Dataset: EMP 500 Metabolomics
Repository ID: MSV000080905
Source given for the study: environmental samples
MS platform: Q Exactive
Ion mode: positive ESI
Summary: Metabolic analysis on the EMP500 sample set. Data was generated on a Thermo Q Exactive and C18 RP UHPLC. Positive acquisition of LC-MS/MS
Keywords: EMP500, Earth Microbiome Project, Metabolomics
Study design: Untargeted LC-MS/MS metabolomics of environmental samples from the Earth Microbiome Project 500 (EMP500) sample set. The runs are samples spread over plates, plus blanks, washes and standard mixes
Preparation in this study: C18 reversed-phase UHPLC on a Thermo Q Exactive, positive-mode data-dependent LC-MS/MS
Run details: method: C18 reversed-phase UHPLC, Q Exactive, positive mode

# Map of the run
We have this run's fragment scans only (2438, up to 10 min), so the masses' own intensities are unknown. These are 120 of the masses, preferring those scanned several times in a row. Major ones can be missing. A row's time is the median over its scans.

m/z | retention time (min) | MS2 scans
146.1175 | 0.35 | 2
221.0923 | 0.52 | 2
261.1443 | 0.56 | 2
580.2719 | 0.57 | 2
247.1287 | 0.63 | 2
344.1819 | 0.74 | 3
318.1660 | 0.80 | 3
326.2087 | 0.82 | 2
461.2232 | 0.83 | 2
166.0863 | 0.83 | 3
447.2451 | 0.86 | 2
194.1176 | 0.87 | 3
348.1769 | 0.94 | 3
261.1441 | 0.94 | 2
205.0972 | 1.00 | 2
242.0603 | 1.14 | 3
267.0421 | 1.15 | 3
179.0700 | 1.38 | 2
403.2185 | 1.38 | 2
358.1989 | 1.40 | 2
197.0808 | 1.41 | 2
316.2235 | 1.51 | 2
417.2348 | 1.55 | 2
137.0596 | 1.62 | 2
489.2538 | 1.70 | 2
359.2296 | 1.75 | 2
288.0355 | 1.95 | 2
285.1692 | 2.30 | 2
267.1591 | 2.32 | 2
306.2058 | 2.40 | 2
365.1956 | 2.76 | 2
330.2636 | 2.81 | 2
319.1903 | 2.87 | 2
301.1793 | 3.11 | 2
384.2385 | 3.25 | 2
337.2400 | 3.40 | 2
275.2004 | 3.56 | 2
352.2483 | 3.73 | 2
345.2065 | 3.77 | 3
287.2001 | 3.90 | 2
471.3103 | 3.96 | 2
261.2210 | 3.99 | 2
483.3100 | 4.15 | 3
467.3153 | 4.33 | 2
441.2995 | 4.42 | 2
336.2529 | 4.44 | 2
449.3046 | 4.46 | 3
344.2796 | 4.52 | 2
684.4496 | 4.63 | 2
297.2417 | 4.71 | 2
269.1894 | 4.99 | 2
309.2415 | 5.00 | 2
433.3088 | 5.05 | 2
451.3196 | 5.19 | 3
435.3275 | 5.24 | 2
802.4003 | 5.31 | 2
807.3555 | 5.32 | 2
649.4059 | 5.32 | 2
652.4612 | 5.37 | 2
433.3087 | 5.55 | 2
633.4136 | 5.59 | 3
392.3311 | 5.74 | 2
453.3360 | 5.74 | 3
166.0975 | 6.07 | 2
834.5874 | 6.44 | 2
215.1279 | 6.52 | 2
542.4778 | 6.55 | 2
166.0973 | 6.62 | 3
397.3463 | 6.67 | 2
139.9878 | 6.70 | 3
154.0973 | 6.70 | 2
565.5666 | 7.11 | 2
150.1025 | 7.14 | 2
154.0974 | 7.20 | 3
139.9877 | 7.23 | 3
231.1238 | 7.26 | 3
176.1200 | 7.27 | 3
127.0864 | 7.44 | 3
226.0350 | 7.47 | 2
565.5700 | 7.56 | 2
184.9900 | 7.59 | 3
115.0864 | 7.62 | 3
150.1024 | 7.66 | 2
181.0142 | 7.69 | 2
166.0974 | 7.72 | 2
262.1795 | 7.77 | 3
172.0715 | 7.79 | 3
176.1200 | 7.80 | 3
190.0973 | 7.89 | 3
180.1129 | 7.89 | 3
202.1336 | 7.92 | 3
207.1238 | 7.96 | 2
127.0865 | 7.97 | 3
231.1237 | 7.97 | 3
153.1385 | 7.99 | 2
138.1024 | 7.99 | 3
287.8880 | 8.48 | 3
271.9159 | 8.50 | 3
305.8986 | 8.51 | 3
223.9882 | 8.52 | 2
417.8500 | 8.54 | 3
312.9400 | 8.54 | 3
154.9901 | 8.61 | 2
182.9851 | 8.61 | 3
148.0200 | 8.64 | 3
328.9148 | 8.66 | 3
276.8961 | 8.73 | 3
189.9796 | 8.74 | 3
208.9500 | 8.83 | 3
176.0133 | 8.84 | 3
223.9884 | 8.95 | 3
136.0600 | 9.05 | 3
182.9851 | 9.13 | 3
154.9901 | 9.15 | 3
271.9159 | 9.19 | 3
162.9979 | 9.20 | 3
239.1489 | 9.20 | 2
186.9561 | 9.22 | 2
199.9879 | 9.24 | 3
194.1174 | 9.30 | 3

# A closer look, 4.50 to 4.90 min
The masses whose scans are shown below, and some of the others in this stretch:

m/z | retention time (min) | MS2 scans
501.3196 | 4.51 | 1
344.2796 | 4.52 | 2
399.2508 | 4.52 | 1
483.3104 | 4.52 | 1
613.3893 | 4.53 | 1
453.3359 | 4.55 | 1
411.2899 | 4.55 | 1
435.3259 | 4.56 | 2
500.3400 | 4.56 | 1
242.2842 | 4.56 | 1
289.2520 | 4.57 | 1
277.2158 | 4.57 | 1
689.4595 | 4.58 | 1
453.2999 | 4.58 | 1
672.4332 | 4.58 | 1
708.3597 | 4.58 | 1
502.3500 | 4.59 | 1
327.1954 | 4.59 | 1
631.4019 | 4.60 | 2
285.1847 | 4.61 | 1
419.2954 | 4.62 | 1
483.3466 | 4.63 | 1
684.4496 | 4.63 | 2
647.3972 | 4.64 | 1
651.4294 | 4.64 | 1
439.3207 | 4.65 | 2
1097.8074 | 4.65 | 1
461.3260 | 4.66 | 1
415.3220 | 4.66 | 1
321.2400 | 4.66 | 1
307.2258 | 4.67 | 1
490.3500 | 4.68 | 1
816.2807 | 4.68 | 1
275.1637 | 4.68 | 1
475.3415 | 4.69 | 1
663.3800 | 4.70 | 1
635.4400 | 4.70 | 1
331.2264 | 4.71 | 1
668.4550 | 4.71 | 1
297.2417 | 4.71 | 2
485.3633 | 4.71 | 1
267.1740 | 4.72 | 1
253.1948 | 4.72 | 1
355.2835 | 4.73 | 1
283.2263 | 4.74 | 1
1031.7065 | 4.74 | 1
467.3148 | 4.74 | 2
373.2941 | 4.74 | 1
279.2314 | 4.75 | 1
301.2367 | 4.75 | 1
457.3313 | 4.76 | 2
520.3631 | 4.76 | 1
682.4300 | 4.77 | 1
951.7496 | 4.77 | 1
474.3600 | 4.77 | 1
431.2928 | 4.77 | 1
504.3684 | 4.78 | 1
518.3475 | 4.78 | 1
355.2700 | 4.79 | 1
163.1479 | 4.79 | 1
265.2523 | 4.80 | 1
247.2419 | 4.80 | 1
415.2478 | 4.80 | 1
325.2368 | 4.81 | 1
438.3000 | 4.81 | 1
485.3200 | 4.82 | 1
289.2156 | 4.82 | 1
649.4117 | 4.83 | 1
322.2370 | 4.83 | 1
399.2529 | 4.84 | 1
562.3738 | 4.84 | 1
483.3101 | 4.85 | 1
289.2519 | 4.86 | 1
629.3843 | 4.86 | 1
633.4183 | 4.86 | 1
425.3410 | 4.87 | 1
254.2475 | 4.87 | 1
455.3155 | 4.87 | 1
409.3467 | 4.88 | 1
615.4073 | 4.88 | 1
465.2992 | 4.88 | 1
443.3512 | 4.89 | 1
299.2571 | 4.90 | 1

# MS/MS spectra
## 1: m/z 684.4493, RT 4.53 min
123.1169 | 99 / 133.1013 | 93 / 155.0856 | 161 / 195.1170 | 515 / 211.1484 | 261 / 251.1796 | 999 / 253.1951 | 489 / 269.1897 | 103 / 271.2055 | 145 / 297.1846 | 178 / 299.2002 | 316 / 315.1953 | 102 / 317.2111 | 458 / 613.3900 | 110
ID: Ion formula probably C40H62NO8+. Estimated probability 0.63.
Assigned peaks:
- 123.1169: C9H15+
- 155.0856: C12H11+
- 195.1170: C15H15+
- 211.1484: C16H19+
- 251.1796: C19H23+
- 253.1951: C19H25+
- 269.1897: C19H25O+
- 271.2055: C19H27O+
- 297.1846: C20H25O2+
- 299.2002: C20H27O2+
- 315.1953: C20H27O3+
- 317.2111: C20H29O3+
- 613.3900: C40H53O5+

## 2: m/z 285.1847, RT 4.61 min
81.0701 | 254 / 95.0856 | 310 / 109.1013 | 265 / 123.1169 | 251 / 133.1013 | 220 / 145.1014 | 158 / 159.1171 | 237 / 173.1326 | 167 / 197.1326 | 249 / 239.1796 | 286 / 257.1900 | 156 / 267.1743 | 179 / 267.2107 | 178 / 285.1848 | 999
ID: Composition C19H25O2+; not identified further. Estimated probability 1.00.
Assigned peaks:
- 81.0701: C6H9+
- 95.0856: C7H11+
- 109.1013: C8H13+
- 123.1169: C9H15+
- 173.1326: C13H17+
- 197.1326: C15H17+ (C4H8O2 lost)
- 239.1796: C18H23+ (CH2O2 lost)
- 257.1900: C18H25O+ (CO lost)
- 267.1743: C19H23O+ (H2O lost)
- 285.1848: C19H25O2+ (precursor)

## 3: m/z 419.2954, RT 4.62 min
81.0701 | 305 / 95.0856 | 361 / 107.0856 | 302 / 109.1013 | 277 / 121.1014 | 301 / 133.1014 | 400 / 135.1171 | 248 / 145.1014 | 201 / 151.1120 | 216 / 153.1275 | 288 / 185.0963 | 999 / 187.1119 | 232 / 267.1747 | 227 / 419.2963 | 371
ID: Fragments with one fitting formula: 151.1120 C10H15O+, 109.1013 C8H13+, 107.0856 C8H11+, 95.0856 C7H11+, 81.0701 C6H9+. Tentative formulas, best first: C29H39O2+, score 0.49. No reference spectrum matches. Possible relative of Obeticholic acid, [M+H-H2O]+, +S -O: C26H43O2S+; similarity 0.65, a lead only.

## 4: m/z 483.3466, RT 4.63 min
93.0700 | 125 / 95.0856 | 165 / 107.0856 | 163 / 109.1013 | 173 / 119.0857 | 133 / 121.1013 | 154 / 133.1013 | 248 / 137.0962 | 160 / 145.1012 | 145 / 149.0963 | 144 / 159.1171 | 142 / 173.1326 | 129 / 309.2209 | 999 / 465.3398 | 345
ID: Composition C31H47O4+; not identified further. Estimated probability 1.00.
Assigned peaks:
- 93.0700: C7H9+
- 95.0856: C7H11+
- 107.0856: C8H11+
- 109.1013: C8H13+
- 119.0857: C9H11+
- 137.0962: C9H13O+
- 149.0963: C10H13O+
- 173.1326: C13H17+
- 309.2209: C22H29O+

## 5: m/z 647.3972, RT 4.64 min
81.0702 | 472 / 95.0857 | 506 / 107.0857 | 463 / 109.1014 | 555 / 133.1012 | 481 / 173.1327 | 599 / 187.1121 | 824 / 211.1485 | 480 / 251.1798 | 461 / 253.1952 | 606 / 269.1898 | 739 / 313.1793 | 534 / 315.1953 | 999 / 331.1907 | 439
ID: Fragments with one fitting formula: 173.1327 C13H17+, 109.1014 C8H13+, 107.0857 C8H11+, 95.0857 C7H11+, 81.0702 C6H9+. Tentative formulas, best first: C33H59O12+, score 0.20. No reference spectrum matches. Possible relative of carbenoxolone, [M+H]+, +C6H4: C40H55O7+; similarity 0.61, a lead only.

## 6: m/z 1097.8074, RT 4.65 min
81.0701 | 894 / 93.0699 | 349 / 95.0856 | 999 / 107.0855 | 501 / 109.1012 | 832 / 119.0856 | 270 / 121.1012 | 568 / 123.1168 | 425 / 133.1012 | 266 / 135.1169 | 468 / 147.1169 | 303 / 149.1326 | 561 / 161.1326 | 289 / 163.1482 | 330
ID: Fragments with one fitting formula: 163.1482 C12H19+, 161.1326 C12H17+, 149.1326 C11H17+, 123.1168 C9H15+, 119.0856 C9H11+, 109.1012 C8H13+, 107.0855 C8H11+, 95.0856 C7H11+, 93.0699 C7H9+, 81.0701 C6H9+. Formula: undetermined. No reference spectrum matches.

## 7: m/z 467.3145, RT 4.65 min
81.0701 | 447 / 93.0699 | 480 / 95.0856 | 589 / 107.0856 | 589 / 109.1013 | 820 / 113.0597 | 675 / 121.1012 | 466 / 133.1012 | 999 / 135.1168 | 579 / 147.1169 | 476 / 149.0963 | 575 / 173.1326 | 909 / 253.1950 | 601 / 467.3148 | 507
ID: Composition C30H43O4+; not identified further. Estimated probability 0.99.
Assigned peaks:
- 81.0701: C6H9+
- 93.0699: C7H9+
- 95.0856: C7H11+
- 107.0856: C8H11+
- 109.1013: C8H13+
- 113.0597: C6H9O2+
- 149.0963: C10H13O+
- 173.1326: C13H17+
- 253.1950: C19H25+
- 467.3148: C30H43O4+ (precursor)

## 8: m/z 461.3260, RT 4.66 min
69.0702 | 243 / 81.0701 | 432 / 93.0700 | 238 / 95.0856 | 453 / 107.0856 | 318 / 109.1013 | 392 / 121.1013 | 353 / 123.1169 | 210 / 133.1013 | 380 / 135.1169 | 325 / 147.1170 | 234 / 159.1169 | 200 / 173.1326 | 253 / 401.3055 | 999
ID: Composition C28H45O5+; not identified further. A better scan would help confirm this. Estimated probability 0.91.
Assigned peaks:
- 69.0702: C5H9+
- 81.0701: C6H9+
- 93.0700: C7H9+
- 95.0856: C7H11+
- 107.0856: C8H11+
- 109.1013: C8H13+
- 123.1169: C9H15+
- 173.1326: C13H17+
- 401.3055: C26H41O3+ (C2H4O2 lost)

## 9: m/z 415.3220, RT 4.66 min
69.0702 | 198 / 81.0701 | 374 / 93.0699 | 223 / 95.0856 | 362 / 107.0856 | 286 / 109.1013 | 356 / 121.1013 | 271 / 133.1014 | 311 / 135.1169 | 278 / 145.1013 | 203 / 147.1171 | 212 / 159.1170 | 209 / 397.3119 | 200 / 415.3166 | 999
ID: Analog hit: cholestan-6-oxo-3,5-diol (LMST01010126) | CC(C)CCCC(C)C1CCC2C3CC(=O)C4(O)CC(O)CCC4(C)C3CCC12C | [M+H-H2O]+ | delta +13.9793 | +O -H2. That gives C27H43O3+. Most simply CH2 oxidized to a carbonyl, position undetermined. The link is tentative.
Assigned peaks:
- 69.0702: C5H9+
- 81.0701: C6H9+
- 93.0699: C7H9+
- 95.0856: C7H11+
- 107.0856: C8H11+
- 109.1013: C8H13+
- 397.3119: C27H41O2+ (H2O lost)
- 415.3166: C27H43O3+ (precursor)

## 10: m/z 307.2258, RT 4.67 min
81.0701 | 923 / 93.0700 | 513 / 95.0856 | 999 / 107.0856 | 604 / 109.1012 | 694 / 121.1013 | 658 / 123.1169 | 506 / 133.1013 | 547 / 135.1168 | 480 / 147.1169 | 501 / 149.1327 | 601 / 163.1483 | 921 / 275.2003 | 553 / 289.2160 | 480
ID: Ion formula probably C19H31O3+. A better scan would help confirm this. Estimated probability 0.80.
Assigned peaks:
- 81.0701: C6H9+
- 93.0700: C7H9+
- 95.0856: C7H11+
- 107.0856: C8H11+
- 109.1012: C8H13+
- 123.1169: C9H15+
- 149.1327: C11H17+
- 163.1483: C12H19+
- 275.2003: C18H27O2+ (CH4O lost)
- 289.2160: C19H29O2+ (H2O lost)

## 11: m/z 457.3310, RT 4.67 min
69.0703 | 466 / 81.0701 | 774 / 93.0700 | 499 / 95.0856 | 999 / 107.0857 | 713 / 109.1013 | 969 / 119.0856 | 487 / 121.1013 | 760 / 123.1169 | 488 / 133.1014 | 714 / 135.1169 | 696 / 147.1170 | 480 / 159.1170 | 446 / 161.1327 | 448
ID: Composition C29H45O4+; not identified further. Estimated probability 1.00.
Assigned peaks:
- 69.0703: C5H9+
- 81.0701: C6H9+
- 93.0700: C7H9+
- 95.0856: C7H11+
- 107.0857: C8H11+
- 109.1013: C8H13+
- 119.0856: C9H11+
- 123.1169: C9H15+
- 161.1327: C12H17+

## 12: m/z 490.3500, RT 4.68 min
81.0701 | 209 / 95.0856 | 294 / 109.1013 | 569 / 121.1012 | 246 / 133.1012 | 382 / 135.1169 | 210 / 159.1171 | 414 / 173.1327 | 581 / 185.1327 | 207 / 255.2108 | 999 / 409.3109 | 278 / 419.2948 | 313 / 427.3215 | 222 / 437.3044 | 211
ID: Likely formula C29H44O5 ([M+NH4]+, ion C29H48NO5+). Estimated probability 0.94.
Assigned peaks:
- 81.0701: C6H9+
- 95.0856: C7H11+
- 109.1013: C8H13+
- 173.1327: C13H17+
- 185.1327: C14H17+
- 255.2108: C19H27+
- 409.3109: C28H41O2+
- 419.2948: C29H39O2+
- 427.3215: C28H43O3+ (CH5NO2 lost)
- 437.3044: C29H41O3+ (2 H2O + NH3 lost)

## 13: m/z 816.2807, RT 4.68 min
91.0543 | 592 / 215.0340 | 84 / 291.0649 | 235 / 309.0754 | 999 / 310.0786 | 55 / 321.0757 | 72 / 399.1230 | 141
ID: Ion formula probably C50H42NO10+. Estimated probability 0.67.
Assigned peaks:
- 91.0543: C7H7+
- 215.0340: C12H7O4+
- 291.0649: C18H11O4+
- 309.0754: C18H13O5+
- 321.0757: C19H13O5+
- 399.1230: C25H19O5+
Structure candidates for C50H38O10 [M+NH4]+, most likely first:
- O=C(Cc1ccccc1)Oc1c(OC(=O)Cc2ccccc2)c(-c2ccc(O)cc2)c(OC(=O)Cc2ccccc2)c(OC(=O)Cc2ccccc2)c1-c1ccc(O)cc1 (45%)
- not listed (55%)

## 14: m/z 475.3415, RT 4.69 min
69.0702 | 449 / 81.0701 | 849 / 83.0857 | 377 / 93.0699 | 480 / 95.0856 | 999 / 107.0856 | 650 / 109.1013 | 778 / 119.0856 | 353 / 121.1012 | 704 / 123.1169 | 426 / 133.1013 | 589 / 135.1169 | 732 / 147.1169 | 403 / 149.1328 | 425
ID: Ion formula probably C29H47O5+. Estimated probability 0.76.
Assigned peaks:
- 69.0702: C5H9+
- 81.0701: C6H9+
- 83.0857: C6H11+
- 93.0699: C7H9+
- 95.0856: C7H11+
- 107.0856: C8H11+
- 109.1013: C8H13+
- 119.0856: C9H11+
- 123.1169: C9H15+
- 149.1328: C11H17+

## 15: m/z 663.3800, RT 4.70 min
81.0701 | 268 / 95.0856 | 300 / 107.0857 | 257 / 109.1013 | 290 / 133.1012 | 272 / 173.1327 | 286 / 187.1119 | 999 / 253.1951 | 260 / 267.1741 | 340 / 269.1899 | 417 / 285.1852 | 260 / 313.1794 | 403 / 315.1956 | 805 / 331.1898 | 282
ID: Fragments with one fitting formula: 173.1327 C13H17+, 109.1013 C8H13+, 107.0857 C8H11+, 95.0856 C7H11+, 81.0701 C6H9+. Tentative formulas, best first: C29H59O16+, score 0.37; C40H56O6P+, score 0.24. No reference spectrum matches.

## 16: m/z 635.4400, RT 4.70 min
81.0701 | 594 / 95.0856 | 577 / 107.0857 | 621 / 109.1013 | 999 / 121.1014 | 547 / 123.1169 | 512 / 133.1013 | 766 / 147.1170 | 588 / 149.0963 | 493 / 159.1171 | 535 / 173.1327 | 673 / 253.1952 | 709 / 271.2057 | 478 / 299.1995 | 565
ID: Fragments with one fitting formula: 173.1327 C13H17+, 149.0963 C10H13O+, 123.1169 C9H15+, 109.1013 C8H13+, 107.0857 C8H11+, 95.0856 C7H11+, 81.0701 C6H9+. Formula: undetermined. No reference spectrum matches.

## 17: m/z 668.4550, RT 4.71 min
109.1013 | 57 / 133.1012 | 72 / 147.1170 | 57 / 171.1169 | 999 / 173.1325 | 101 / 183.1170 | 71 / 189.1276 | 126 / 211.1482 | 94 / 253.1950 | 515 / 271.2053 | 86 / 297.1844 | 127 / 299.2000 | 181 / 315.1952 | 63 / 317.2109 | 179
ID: Likely formula C40H58O7 ([M+NH4]+, ion C40H62NO7+). Estimated probability 0.93.
Assigned peaks:
- 109.1013: C8H13+
- 171.1169: C13H15+
- 173.1325: C13H17+
- 183.1170: C14H15+
- 189.1276: C13H17O+
- 211.1482: C16H19+
- 253.1950: C19H25+
- 271.2053: C19H27O+
- 297.1844: C20H25O2+
- 299.2000: C20H27O2+
- 315.1952: C20H27O3+
- 317.2109: C20H29O3+

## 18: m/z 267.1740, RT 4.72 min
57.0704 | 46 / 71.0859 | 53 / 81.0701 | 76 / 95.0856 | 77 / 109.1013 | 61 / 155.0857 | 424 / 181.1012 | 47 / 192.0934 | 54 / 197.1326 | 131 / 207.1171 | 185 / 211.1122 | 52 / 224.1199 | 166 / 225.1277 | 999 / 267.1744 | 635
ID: Composition C19H23O+; not identified further. Estimated probability 1.00.
Assigned peaks:
- 57.0704: C4H9+
- 71.0859: C5H11+
- 81.0701: C6H9+
- 95.0856: C7H11+
- 109.1013: C8H13+
- 155.0857: C12H11+
- 181.1012: C14H13+ (C5H10O lost)
- 197.1326: C15H17+ (C4H6O lost)
- 207.1171: C16H15+ (C3H8O lost)
- 211.1122: C15H15O+ (C4H8 lost)
- 224.1199: C16H16O+•
- 225.1277: C16H17O+ (C3H6 lost)
- 267.1744: C19H23O+ (precursor)

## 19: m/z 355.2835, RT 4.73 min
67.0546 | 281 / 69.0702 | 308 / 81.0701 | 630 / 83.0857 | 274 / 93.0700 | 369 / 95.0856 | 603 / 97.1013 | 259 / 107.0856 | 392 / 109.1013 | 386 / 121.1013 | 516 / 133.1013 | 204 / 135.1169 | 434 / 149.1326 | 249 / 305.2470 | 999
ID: Likely formula C21H38O4 ([M+H]+, ion C21H39O4+). Estimated probability 0.75.
Assigned peaks:
- 67.0546: C5H7+
- 69.0702: C5H9+
- 81.0701: C6H9+
- 83.0857: C6H11+
- 93.0700: C7H9+
- 95.0856: C7H11+
- 97.1013: C7H13+
- 107.0856: C8H11+
- 109.1013: C8H13+
- 149.1326: C11H17+
- 305.2470: C20H33O2+

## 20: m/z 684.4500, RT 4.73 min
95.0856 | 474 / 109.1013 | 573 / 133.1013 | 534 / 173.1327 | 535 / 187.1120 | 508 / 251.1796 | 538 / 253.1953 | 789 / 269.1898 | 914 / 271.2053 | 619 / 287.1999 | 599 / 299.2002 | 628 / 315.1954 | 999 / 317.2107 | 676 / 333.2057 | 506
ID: Fragments with one fitting formula: 173.1327 C13H17+, 109.1013 C8H13+, 95.0856 C7H11+. Tentative formulas, best first: C33H66NO13+, score 0.10. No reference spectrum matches.

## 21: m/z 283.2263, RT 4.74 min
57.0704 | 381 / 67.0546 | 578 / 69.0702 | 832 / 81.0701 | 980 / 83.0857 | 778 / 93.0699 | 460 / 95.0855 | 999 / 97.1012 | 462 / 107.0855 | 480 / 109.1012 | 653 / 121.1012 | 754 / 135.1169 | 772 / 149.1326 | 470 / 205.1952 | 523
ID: A weak lead: MG 14:1, C17H32O4, [M+H-H2O]+. Estimated probability 0.54.
Assigned peaks:
- 57.0704: C4H9+
- 67.0546: C5H7+
- 69.0702: C5H9+
- 81.0701: C6H9+
- 83.0857: C6H11+
- 93.0699: C7H9+
- 95.0855: C7H11+
- 97.1012: C7H13+
- 107.0855: C8H11+
- 109.1012: C8H13+
- 149.1326: C11H17+
- 205.1952: C15H25+ (C2H6O3 lost)

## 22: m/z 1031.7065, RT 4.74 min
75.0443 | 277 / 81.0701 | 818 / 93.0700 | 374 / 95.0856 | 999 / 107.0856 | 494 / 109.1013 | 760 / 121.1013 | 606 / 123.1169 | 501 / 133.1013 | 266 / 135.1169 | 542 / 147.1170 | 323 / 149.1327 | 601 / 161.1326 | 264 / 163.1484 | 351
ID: Fragments with one fitting formula: 163.1484 C12H19+, 161.1326 C12H17+, 149.1327 C11H17+, 123.1169 C9H15+, 109.1013 C8H13+, 107.0856 C8H11+, 95.0856 C7H11+, 93.0700 C7H9+, 81.0701 C6H9+, 75.0443 C3H7O2+. Formula: undetermined. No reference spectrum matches.

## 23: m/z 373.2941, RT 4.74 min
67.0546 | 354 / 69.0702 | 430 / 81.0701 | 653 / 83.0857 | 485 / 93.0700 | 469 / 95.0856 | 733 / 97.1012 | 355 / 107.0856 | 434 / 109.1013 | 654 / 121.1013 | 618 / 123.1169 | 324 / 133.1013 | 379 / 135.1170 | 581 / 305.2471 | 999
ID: A weak lead: MG 18:1;O, C21H40O5, [M+H]+. Estimated probability 0.53.
Assigned peaks:
- 67.0546: C5H7+
- 69.0702: C5H9+
- 81.0701: C6H9+
- 83.0857: C6H11+
- 93.0700: C7H9+
- 95.0856: C7H11+
- 97.1012: C7H13+
- 107.0856: C8H11+
- 109.1013: C8H13+
- 123.1169: C9H15+
- 305.2471: C20H33O2+

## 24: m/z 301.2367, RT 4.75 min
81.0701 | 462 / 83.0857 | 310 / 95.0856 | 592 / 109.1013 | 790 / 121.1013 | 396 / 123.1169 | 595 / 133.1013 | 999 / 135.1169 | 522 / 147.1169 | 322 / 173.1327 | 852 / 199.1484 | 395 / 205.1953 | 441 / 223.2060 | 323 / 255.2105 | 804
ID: Comes out with scan 21, and together they fit one molecule, C17H32O4, as [M+H-H2O]+ there and [M+H]+ here. So this ion is probably C17H33O4+.
Assigned peaks:
- 81.0701: C6H9+
- 83.0857: C6H11+
- 95.0856: C7H11+
- 109.1013: C8H13+
- 123.1169: C9H15+
- 199.1484: C15H19+
- 205.1953: C15H25+
- 223.2060: C15H27O+ (C2H6O3 lost)

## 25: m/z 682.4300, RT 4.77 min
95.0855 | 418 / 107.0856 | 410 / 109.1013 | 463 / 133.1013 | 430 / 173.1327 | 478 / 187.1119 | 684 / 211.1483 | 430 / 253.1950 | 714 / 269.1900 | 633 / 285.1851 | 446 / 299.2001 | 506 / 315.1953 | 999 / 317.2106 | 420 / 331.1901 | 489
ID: Likely formula C40H56O8 ([M+NH4]+, ion C40H60NO8+). Estimated probability 0.78.
Assigned peaks:
- 95.0855: C7H11+
- 107.0856: C8H11+
- 109.1013: C8H13+
- 173.1327: C13H17+
- 187.1119: C13H15O+
- 211.1483: C16H19+
- 253.1950: C19H25+
- 269.1900: C19H25O+
- 285.1851: C19H25O2+
- 299.2001: C20H27O2+
- 315.1953: C20H27O3+
- 317.2106: C20H29O3+
- 331.1901: C20H27O4+

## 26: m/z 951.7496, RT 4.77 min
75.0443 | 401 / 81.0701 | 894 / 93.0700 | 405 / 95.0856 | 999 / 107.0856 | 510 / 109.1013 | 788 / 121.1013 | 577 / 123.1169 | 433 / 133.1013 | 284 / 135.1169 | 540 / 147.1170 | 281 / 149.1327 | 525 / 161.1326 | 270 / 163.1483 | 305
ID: Level 3: related to the [M+H]+ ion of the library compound, CC(C)=CCCC(C)(O)CCCC(C)(O)CCCC(C)(O)CCCC(C)(O)CCCC(C)(O)CCCC(C)=CCCC(C)=CCCC(C)=CCOC1OC(CO)C(O)C(O)C1O, with +C5H8 (+68.0626 Da). So [M+H]+ of C56H102O11. Treat the relationship as a lead only.
Assigned peaks:
- 81.0701: C6H9+
- 93.0700: C7H9+
- 95.0856: C7H11+
- 107.0856: C8H11+
- 109.1013: C8H13+
- 123.1169: C9H15+
- 149.1327: C11H17+
- 161.1326: C12H17+
- 163.1483: C12H19+

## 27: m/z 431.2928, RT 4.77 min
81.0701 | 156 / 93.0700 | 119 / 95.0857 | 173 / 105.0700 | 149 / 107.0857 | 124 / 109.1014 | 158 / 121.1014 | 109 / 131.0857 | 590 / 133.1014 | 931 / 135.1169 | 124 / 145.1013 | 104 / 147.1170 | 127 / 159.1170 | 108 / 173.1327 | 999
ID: Tentative formulas, best first: C30H39O2+, score 0.50. Under C30H39O2+: assigned product ions: 173.1327 C13H17+, 131.0857 C10H11+, 109.1014 C8H13+, 107.0857 C8H11+, 105.0700 C8H9+, 95.0857 C7H11+, 93.0700 C7H9+, 81.0701 C6H9+. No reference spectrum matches.

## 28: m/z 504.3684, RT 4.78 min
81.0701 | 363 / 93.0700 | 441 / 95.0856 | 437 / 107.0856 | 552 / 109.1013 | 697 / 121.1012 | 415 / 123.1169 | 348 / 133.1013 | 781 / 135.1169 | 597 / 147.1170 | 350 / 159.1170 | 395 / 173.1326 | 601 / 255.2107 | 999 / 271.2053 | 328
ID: Likely formula C30H46O5 ([M+NH4]+, ion C30H50NO5+). Estimated probability 0.96.
Assigned peaks:
- 81.0701: C6H9+
- 93.0700: C7H9+
- 95.0856: C7H11+
- 107.0856: C8H11+
- 109.1013: C8H13+
- 123.1169: C9H15+
- 173.1326: C13H17+
- 255.2107: C19H27+
- 271.2053: C19H27O+

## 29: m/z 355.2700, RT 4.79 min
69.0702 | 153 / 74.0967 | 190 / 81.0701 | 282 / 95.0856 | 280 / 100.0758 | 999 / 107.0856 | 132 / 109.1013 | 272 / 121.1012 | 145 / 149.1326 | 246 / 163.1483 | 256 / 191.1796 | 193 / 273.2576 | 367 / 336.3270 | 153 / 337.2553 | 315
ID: Fragments with one fitting formula: 149.1326 C11H17+, 109.1013 C8H13+, 107.0856 C8H11+, 95.0856 C7H11+, 81.0701 C6H9+, 74.0967 C4H12N+, 69.0702 C5H9+. Formula: undetermined. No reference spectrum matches.

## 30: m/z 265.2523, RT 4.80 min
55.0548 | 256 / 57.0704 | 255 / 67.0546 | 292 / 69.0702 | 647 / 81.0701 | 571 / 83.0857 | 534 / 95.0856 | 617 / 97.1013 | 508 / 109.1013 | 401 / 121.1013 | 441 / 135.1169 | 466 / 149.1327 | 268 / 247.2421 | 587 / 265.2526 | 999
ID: C18H34O2, seen as [M+H-H2O]+: FA 18:1. Double-bond position and branching are not determined.
Assigned peaks:
- 55.0548: C4H7+
- 57.0704: C4H9+
- 67.0546: C5H7+
- 69.0702: C5H9+
- 81.0701: C6H9+
- 83.0857: C6H11+
- 95.0856: C7H11+
- 97.1013: C7H13+
- 109.1013: C8H13+
- 149.1327: C11H17+
- 247.2421: C18H31+ (H2O lost)
- 265.2526: C18H33O+ (precursor)

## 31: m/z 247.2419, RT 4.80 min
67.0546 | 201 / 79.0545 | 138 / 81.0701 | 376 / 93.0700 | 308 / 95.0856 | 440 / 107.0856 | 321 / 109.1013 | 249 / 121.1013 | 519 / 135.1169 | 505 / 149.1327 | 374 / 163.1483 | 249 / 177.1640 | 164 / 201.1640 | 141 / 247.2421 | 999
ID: Elutes with scan 30, and together they fit one molecule, C18H34O2, as [M+H-H2O]+ there and [M+H-2H2O]+ here. The ion is then C18H31+.
Assigned peaks:
- 67.0546: C5H7+
- 79.0545: C6H7+
- 81.0701: C6H9+
- 93.0700: C7H9+
- 95.0856: C7H11+
- 107.0856: C8H11+
- 109.1013: C8H13+
- 149.1327: C11H17+ (C7H14 lost)
- 163.1483: C12H19+ (C6H12 lost)
- 177.1640: C13H21+ (C5H10 lost)
- 247.2421: C18H31+ (precursor)

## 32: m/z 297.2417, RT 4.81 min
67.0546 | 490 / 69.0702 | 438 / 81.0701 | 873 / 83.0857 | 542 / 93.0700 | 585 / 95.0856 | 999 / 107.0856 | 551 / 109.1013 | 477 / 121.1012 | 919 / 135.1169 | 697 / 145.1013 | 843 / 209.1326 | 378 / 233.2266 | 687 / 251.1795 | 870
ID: A weak lead: FA 18:1;O2, C18H34O4, [M+H-H2O]+. Estimated probability 0.52.
Assigned peaks:
- 67.0546: C5H7+
- 69.0702: C5H9+
- 81.0701: C6H9+
- 83.0857: C6H11+
- 93.0700: C7H9+
- 95.0856: C7H11+
- 107.0856: C8H11+
- 109.1013: C8H13+
- 233.2266: C17H29+ (CH2O2 + H2O lost)

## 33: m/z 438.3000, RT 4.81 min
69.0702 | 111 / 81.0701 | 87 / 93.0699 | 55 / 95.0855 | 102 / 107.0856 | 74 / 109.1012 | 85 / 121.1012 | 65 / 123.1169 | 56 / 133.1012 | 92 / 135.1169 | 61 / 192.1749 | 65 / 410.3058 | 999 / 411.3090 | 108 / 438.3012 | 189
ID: Formula C28H39NO3 ([M+H]+), rings plus double bonds: 10. No structure assigned.
Assigned peaks:
- 69.0702: C5H9+
- 81.0701: C6H9+
- 93.0699: C7H9+
- 95.0855: C7H11+
- 107.0856: C8H11+
- 109.1012: C8H13+
- 123.1169: C9H15+
- 192.1749: C13H22N+
- 410.3058: C27H40NO2+ (CO lost)
- 438.3012: C28H40NO3+ (precursor)

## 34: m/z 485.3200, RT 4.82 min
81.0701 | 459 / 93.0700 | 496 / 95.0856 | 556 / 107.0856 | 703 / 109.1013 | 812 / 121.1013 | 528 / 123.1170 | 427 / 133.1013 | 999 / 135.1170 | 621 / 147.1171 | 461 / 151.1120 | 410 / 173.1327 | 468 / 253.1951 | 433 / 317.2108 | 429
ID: Fragments with one fitting formula: 173.1327 C13H17+, 151.1120 C10H15O+, 123.1170 C9H15+, 109.1013 C8H13+, 107.0856 C8H11+, 95.0856 C7H11+, 93.0700 C7H9+, 81.0701 C6H9+. Formula: undetermined. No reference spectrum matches.

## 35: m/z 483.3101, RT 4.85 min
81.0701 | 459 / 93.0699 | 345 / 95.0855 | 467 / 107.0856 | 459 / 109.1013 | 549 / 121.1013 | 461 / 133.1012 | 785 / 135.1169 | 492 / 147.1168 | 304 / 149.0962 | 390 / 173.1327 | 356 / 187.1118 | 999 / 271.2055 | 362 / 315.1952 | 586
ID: Ion formula probably C30H43O5+. This spectrum alone may not be enough to confirm it. Estimated probability 0.63.
Assigned peaks:
- 81.0701: C6H9+
- 93.0699: C7H9+
- 95.0855: C7H11+
- 107.0856: C8H11+
- 109.1013: C8H13+
- 149.0962: C10H13O+
- 173.1327: C13H17+
- 187.1118: C13H15O+
- 271.2055: C19H27O+
- 315.1952: C20H27O3+

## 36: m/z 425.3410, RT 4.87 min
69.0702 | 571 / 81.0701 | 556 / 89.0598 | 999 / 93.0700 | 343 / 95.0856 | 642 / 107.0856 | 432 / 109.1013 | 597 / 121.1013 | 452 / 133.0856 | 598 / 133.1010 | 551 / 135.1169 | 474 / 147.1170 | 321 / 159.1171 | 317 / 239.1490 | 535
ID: Ion formula probably C29H45O2+. Estimated probability 0.84.
Assigned peaks:
- 69.0702: C5H9+
- 81.0701: C6H9+
- 93.0700: C7H9+
- 95.0856: C7H11+
- 107.0856: C8H11+
- 109.1013: C8H13+

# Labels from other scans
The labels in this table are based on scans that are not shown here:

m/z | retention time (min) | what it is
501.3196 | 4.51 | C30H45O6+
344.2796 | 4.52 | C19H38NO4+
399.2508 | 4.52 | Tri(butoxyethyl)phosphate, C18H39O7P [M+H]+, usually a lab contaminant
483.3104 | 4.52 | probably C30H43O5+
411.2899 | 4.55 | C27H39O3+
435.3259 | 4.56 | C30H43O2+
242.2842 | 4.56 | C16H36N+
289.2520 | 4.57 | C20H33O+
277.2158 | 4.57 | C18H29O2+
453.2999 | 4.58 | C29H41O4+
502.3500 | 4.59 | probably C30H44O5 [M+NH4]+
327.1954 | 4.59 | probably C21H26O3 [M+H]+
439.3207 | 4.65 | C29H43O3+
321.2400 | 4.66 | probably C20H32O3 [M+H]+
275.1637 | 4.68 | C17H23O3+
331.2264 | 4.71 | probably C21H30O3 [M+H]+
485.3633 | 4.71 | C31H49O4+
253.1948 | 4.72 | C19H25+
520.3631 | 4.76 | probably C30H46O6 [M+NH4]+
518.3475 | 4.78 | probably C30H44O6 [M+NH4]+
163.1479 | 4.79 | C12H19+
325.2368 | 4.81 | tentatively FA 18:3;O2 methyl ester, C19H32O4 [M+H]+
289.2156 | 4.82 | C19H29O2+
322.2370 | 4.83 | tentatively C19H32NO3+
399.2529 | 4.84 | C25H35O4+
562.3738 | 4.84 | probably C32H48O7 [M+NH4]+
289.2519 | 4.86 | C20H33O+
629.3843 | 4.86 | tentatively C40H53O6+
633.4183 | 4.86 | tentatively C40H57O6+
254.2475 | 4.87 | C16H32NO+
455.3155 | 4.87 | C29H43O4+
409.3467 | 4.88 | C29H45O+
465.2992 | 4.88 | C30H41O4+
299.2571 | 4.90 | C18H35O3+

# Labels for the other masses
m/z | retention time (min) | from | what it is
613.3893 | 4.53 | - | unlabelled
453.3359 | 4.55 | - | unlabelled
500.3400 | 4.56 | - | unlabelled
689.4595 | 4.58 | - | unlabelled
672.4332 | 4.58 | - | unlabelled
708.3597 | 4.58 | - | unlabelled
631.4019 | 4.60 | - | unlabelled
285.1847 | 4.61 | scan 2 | C19H25O2+
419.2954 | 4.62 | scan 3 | unlabelled
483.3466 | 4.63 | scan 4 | C31H47O4+
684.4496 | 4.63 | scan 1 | tentatively C40H62NO8+
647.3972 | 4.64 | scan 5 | unlabelled
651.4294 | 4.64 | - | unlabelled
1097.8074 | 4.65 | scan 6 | unlabelled
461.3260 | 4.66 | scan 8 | probably C28H45O5+
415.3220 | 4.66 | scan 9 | C27H43O3+
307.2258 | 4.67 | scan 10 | tentatively C19H31O3+
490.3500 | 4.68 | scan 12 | probably C29H44O5 [M+NH4]+
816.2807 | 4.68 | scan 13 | tentatively C50H42NO10+
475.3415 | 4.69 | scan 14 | tentatively C29H47O5+
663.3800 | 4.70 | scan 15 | unlabelled
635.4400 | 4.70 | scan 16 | unlabelled
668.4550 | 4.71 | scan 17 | probably C40H58O7 [M+NH4]+
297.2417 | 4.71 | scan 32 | tentatively FA 18:1;O2, C18H34O4 [M+H-H2O]+
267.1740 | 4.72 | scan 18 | C19H23O+
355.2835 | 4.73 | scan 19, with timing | probably [M+H-H2O]+ of the molecule that gives 373.2941 (tentatively MG 18:1;O)
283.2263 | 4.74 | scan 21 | tentatively MG 14:1, C17H32O4 [M+H-H2O]+
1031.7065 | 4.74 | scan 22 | unlabelled
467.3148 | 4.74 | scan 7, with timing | probably [M+H-2H2O]+ of the molecule that gives 520.3631 (C30H46O6)
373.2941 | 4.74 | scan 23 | tentatively MG 18:1;O, C21H40O5 [M+H]+
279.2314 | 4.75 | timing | probably [M+H-2H2O]+ of the molecule that gives 297.2417 (tentatively FA 18:1;O2)
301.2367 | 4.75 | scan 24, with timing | probably [M+H]+ of the molecule that gives 283.2263 (tentatively MG 14:1)
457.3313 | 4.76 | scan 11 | C29H45O4+
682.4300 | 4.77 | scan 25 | probably C40H56O8 [M+NH4]+
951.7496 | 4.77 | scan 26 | probably C56H102O11 [M+H]+
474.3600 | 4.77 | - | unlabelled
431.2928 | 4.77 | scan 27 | unlabelled
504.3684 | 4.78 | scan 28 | probably C30H46O5 [M+NH4]+
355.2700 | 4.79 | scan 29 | unlabelled
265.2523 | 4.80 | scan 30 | putatively FA 18:1, C18H34O2 [M+H-H2O]+
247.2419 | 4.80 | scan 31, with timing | probably [M+H-2H2O]+ of the molecule that gives 265.2523 (putatively FA 18:1)
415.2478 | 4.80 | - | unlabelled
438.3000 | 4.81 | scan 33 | probably C28H39NO3 [M+H]+
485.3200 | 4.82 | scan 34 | unlabelled
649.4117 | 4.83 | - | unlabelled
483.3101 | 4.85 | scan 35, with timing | probably [M+H-H2O]+ of the molecule that gives 518.3475 (C30H44O6)
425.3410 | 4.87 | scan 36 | tentatively C29H45O2+
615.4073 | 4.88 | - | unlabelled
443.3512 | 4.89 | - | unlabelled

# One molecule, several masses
- At 4.71 min, 2 masses probably come from one molecule, tentatively FA 18:1;O2 (C18H34O4): 297.2417 [M+H-H2O]+ and 279.2314 [M+H-2H2O]+.
- At 4.74 min, 2 masses probably come from one molecule, tentatively MG 14:1 (C17H32O4): 283.2263 [M+H-H2O]+ and 301.2367 [M+H]+.
- At 4.74 min, 2 masses probably come from one molecule, tentatively MG 18:1;O (C21H40O5): 373.2941 [M+H]+ and 355.2835 [M+H-H2O]+.
- At 4.76 min, 2 masses probably come from one molecule, C30H46O6: 520.3631 [M+NH4]+ and 467.3148 [M+H-2H2O]+.
- At 4.78 min, 2 masses probably come from one molecule, C30H44O6: 518.3475 [M+NH4]+ and 483.3101 [M+H-H2O]+.
- At 4.80 min, 2 masses probably come from one molecule, putatively FA 18:1 (C18H34O2): 265.2523 [M+H-H2O]+ and 247.2419 [M+H-2H2O]+.